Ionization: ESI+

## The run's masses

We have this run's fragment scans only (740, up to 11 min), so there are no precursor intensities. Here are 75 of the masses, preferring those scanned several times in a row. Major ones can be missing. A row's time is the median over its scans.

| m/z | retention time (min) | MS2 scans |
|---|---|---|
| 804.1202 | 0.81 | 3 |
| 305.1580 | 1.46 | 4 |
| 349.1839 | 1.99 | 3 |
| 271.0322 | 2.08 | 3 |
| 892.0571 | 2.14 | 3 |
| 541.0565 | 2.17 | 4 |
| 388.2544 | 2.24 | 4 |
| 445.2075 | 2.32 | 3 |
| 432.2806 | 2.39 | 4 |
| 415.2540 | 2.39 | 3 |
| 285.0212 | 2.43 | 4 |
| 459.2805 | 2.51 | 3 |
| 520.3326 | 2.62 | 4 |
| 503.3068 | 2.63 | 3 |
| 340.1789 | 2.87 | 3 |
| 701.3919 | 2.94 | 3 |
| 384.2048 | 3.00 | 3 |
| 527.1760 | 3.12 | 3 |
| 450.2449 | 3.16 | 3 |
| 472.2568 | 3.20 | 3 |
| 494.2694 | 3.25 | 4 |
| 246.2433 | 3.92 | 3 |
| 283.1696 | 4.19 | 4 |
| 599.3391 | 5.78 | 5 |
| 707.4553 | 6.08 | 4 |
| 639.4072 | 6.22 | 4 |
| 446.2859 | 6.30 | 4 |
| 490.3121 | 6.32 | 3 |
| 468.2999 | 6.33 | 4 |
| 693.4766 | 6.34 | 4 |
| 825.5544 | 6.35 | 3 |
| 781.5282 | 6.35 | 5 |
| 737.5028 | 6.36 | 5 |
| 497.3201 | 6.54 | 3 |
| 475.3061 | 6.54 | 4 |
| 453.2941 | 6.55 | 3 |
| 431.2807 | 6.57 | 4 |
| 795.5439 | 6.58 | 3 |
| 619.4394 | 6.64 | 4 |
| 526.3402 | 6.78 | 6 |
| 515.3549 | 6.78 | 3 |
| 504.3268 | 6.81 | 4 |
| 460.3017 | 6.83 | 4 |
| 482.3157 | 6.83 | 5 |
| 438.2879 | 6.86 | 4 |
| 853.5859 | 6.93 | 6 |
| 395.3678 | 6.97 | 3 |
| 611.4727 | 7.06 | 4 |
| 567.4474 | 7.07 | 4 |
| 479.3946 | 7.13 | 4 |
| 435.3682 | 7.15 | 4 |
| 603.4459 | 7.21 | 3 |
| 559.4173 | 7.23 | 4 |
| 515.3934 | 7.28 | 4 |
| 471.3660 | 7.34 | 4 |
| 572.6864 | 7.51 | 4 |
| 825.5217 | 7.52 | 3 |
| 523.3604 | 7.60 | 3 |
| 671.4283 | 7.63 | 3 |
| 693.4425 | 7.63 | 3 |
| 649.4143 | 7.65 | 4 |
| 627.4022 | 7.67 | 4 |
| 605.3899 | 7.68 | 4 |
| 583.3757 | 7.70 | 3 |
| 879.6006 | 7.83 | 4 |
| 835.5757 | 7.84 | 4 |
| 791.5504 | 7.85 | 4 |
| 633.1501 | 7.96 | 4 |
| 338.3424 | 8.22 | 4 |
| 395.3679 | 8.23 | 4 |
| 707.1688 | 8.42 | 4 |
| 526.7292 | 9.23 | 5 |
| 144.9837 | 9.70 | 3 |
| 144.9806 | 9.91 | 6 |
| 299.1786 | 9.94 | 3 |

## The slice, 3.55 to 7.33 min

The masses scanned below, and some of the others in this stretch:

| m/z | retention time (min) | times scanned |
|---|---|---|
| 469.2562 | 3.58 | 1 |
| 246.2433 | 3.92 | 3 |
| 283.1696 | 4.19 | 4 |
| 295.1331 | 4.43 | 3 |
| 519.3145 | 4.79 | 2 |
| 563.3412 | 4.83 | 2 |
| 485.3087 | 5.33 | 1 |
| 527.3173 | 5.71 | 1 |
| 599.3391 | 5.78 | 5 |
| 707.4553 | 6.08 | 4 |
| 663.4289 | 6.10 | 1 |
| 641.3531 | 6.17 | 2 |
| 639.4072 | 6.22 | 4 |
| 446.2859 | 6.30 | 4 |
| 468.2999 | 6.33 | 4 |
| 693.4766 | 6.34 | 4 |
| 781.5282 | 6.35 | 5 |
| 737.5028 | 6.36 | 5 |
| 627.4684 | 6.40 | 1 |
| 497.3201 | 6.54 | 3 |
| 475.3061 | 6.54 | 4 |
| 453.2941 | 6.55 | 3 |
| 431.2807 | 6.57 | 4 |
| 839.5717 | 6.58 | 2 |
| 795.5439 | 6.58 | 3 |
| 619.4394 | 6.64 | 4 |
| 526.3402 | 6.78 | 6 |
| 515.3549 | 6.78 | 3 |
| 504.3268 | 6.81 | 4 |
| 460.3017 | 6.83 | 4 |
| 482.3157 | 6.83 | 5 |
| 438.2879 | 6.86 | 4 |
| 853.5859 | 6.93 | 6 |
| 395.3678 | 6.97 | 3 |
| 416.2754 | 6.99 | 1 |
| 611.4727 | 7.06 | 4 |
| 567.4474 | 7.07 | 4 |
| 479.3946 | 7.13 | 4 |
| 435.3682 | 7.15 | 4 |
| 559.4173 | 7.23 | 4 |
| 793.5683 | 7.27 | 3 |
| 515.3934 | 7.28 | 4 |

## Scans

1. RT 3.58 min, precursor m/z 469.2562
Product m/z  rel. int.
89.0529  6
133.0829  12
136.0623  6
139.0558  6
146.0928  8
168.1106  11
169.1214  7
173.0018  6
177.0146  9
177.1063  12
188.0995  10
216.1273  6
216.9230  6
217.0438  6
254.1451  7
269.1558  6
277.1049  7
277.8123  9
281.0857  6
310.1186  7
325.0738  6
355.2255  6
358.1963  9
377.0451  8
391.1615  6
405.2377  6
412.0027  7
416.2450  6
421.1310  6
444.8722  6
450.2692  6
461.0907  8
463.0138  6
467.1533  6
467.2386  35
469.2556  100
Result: Tentative composition C26H38NaO6+. Another ion of the same compound would help confirm this.

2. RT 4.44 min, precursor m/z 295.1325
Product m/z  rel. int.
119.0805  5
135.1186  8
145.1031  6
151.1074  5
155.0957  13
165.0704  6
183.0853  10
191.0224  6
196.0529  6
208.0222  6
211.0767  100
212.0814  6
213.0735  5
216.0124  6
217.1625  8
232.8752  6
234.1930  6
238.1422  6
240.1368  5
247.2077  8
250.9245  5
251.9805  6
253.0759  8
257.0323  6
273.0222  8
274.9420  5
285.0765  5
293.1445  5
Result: Tentative composition C19H19O3+. A better scan would help confirm this.

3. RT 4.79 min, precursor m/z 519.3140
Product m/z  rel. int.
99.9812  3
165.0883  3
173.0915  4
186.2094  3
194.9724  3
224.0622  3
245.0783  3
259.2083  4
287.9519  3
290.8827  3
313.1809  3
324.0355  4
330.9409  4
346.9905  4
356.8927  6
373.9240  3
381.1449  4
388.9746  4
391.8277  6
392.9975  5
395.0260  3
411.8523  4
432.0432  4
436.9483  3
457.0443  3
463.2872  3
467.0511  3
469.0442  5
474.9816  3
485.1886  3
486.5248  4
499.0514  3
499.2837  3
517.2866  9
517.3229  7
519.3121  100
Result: Tentative composition C24H48NaO10+. Another ion of the same compound would help confirm this.

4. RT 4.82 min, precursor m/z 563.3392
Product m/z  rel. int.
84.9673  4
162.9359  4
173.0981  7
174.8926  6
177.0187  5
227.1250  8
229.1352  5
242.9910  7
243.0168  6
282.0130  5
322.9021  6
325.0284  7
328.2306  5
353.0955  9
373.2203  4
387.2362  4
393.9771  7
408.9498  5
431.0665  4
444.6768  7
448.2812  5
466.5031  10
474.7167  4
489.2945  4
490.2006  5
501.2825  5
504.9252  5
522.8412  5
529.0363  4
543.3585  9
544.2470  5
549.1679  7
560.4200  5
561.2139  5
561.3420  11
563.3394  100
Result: Ion formula C26H52NaO11+; adduct and structure open. Another ion of the same compound would help confirm this.

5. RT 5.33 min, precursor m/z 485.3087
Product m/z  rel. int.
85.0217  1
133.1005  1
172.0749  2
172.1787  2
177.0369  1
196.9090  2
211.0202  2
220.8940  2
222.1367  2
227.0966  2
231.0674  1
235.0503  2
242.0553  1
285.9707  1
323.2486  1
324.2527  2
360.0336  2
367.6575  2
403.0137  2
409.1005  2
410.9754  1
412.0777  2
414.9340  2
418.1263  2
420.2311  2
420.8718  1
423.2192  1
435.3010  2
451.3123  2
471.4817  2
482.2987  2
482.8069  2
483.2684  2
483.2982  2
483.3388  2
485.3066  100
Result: Ion formula C24H46NaO8+; adduct and structure open. Another ion of the same compound would help confirm this.

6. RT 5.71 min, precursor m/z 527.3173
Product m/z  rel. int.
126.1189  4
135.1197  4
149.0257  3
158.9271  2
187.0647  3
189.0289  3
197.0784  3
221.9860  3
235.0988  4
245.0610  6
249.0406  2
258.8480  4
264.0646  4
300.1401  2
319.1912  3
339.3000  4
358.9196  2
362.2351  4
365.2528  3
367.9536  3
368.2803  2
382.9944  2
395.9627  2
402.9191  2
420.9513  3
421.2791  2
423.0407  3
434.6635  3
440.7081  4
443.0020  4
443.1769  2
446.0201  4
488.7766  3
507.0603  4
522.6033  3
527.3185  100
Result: Tentative composition C26H48NaO9+. Another ion of the same compound would help confirm this.

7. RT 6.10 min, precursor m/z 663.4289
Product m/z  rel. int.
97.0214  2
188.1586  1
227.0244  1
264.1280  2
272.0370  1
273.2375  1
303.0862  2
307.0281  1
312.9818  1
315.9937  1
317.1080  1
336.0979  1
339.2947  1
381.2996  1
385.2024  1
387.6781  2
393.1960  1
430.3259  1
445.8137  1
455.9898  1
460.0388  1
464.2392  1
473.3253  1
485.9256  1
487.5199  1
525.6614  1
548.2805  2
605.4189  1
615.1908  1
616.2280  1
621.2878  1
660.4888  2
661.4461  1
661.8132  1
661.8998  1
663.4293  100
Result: Tentative composition C32H64NaO12+. Another ion of the same compound would help confirm this.

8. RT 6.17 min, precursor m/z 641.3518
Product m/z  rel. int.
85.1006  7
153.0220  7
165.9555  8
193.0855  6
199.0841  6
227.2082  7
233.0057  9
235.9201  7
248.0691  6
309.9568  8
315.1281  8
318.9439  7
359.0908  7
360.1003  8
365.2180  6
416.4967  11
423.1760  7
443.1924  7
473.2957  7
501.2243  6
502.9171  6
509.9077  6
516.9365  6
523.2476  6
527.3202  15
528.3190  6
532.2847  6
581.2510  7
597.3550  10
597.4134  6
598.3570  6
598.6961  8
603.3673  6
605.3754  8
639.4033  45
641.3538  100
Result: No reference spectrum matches. Formula: undetermined. Mass differences fit HCl to 605.3754. Low-mass fragments fit 85.1006 C6H13+.

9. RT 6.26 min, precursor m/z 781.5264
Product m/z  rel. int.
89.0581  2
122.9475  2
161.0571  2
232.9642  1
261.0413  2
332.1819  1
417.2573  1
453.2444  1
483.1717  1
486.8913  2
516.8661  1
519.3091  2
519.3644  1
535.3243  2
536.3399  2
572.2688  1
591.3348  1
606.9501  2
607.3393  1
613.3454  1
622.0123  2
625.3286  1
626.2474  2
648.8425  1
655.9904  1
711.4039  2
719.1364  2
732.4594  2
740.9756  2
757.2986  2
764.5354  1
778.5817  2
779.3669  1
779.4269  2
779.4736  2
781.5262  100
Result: Tentative composition C38H78NaO14+. Another ion of the same compound would help confirm this.

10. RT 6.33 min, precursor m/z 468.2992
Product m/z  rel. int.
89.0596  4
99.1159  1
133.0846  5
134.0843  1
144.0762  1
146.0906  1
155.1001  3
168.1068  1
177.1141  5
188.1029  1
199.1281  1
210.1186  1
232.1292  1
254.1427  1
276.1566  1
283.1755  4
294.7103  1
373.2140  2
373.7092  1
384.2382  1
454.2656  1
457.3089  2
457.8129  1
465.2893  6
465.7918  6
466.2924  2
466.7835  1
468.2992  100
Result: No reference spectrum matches. Formula: undetermined. Low-mass fragments fit 144.0762 C5H10N3O2+, 89.0596 C4H9O2+.

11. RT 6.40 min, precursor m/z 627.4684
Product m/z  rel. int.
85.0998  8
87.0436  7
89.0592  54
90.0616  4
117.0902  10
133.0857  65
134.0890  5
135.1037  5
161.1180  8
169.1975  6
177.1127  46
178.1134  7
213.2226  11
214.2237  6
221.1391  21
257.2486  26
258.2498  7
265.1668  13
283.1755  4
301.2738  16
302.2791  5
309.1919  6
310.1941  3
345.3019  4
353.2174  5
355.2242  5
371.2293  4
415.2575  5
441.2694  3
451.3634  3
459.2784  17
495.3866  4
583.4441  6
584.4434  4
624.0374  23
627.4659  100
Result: Tentatively CCCCCCCCCCCCOCCOCCOCCOCCOCCOCCOCCOCCOCCOCCO or a related isomer (C32H66O11, [M+H]+). A better scan would help confirm this. Confidence 0.51.
Chance of each structure for C32H66O11 [M+H]+: CCCCCCCCCCCCOCCOCCOCCOCCOCCOCCOCCOCCOCCOCCO 34%; not listed 66%
Annotated peaks: m/z 87.0436 C4H7O2+; m/z 89.0592 C4H9O2+; m/z 117.0902 C6H13O2+; m/z 133.0857 C6H13O3+; m/z 177.1127 C8H17O4+; m/z 283.1755 C12H27O7+; m/z 301.2738 C18H37O3+; m/z 353.2174 C16H33O8+; m/z 441.2694 C20H41O10+ (C12H26O lost); m/z 451.3634 C24H51O7+ (C8H16O4 lost); m/z 459.2784 C20H43O11+ (C12H24 lost); m/z 495.3866 C26H55O8+ (C6H12O3 lost); m/z 627.4659 precursor

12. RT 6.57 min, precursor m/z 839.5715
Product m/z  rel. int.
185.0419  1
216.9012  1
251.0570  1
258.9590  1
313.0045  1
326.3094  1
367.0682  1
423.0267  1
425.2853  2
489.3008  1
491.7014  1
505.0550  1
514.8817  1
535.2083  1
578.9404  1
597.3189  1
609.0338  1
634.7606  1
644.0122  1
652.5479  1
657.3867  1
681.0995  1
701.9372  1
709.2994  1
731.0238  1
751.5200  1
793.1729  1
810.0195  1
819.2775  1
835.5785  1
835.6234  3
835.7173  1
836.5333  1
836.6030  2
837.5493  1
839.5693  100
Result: Tentative composition C41H84NaO15+. Another ion of the same compound would help confirm this.

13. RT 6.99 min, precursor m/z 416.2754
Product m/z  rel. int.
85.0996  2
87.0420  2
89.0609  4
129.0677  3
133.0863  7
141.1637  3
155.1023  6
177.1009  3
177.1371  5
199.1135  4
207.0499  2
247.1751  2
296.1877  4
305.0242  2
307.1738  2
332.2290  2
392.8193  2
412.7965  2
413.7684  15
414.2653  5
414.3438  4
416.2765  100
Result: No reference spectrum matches. Formula: undetermined. Low-mass fragments fit 141.1637 C10H21+, 133.0863 C6H13O3+.

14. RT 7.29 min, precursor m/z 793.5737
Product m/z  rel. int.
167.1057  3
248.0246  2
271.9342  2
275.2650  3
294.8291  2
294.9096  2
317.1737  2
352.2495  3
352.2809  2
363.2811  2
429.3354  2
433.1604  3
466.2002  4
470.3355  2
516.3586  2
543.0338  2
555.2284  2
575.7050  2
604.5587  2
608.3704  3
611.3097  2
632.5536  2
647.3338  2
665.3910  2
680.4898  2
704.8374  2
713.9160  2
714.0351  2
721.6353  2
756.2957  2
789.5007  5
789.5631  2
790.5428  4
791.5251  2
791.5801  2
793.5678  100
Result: Tentative composition C44H83NaO8P+. Another ion of the same compound would help confirm this.

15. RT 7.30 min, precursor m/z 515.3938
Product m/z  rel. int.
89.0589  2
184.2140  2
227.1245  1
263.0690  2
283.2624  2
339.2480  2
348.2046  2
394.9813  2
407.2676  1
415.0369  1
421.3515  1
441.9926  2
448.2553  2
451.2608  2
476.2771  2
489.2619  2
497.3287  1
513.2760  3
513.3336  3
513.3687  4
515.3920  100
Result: Tentative composition C27H56NaO7+. A better scan would help confirm this.

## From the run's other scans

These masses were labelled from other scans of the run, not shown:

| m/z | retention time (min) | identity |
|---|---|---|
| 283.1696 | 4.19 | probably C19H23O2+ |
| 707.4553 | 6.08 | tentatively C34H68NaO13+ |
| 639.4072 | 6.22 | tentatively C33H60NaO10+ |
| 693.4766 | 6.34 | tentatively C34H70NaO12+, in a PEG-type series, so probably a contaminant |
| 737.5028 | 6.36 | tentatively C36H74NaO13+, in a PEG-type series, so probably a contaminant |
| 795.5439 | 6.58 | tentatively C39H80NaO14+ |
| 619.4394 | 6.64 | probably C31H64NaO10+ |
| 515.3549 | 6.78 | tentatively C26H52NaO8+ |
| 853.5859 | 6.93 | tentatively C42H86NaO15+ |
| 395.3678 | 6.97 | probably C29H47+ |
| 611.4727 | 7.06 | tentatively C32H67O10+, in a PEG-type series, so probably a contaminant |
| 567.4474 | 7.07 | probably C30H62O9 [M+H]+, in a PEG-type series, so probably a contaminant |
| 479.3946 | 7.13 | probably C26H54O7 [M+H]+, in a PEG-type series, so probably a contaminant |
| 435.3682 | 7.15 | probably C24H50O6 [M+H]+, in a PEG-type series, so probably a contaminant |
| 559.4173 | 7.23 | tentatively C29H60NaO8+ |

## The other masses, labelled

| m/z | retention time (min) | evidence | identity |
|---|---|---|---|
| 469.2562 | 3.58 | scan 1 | tentatively C26H38NaO6+ |
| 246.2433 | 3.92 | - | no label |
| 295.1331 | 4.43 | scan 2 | tentatively C19H19O3+ |
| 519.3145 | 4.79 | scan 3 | tentatively C24H48NaO10+ |
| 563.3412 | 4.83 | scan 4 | probably C26H52NaO11+ |
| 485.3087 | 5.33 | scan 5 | probably C24H46NaO8+ |
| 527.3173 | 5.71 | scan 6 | tentatively C26H48NaO9+ |
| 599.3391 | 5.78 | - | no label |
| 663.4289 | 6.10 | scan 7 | tentatively C32H64NaO12+ |
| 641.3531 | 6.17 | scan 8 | no label |
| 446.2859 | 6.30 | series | probably an ethoxylated polymer, in a series 44.026 Da apart in neutral mass |
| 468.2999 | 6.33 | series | probably an ethoxylated polymer, in a series 44.026 Da apart in neutral mass |
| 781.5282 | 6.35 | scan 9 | tentatively C38H78NaO14+, in a PEG-type series, so probably a contaminant |
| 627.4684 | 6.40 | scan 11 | tentatively CCCCCCCCCCCCOCCOCCOCCOCCOCCOCCOCCOCCOCCOCCO or an isomer, C32H66O11 [M+H]+, usually a lab contaminant |
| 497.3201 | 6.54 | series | probably an ethoxylated polymer, in a series 44.026 Da apart in neutral mass |
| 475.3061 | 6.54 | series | probably an ethoxylated polymer, in a series 44.026 Da apart in neutral mass |
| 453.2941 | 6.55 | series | probably an ethoxylated polymer, in a series 44.026 Da apart in neutral mass |
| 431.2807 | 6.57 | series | probably an ethoxylated polymer, in a series 44.026 Da apart in neutral mass |
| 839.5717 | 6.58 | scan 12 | tentatively C41H84NaO15+ |
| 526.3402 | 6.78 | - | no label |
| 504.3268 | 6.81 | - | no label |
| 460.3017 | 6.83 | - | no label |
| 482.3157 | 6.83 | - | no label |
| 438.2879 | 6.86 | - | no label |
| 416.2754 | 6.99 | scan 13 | no label |
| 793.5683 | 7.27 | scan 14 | tentatively C44H83NaO8P+ |
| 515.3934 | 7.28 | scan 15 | tentatively C27H56NaO7+ |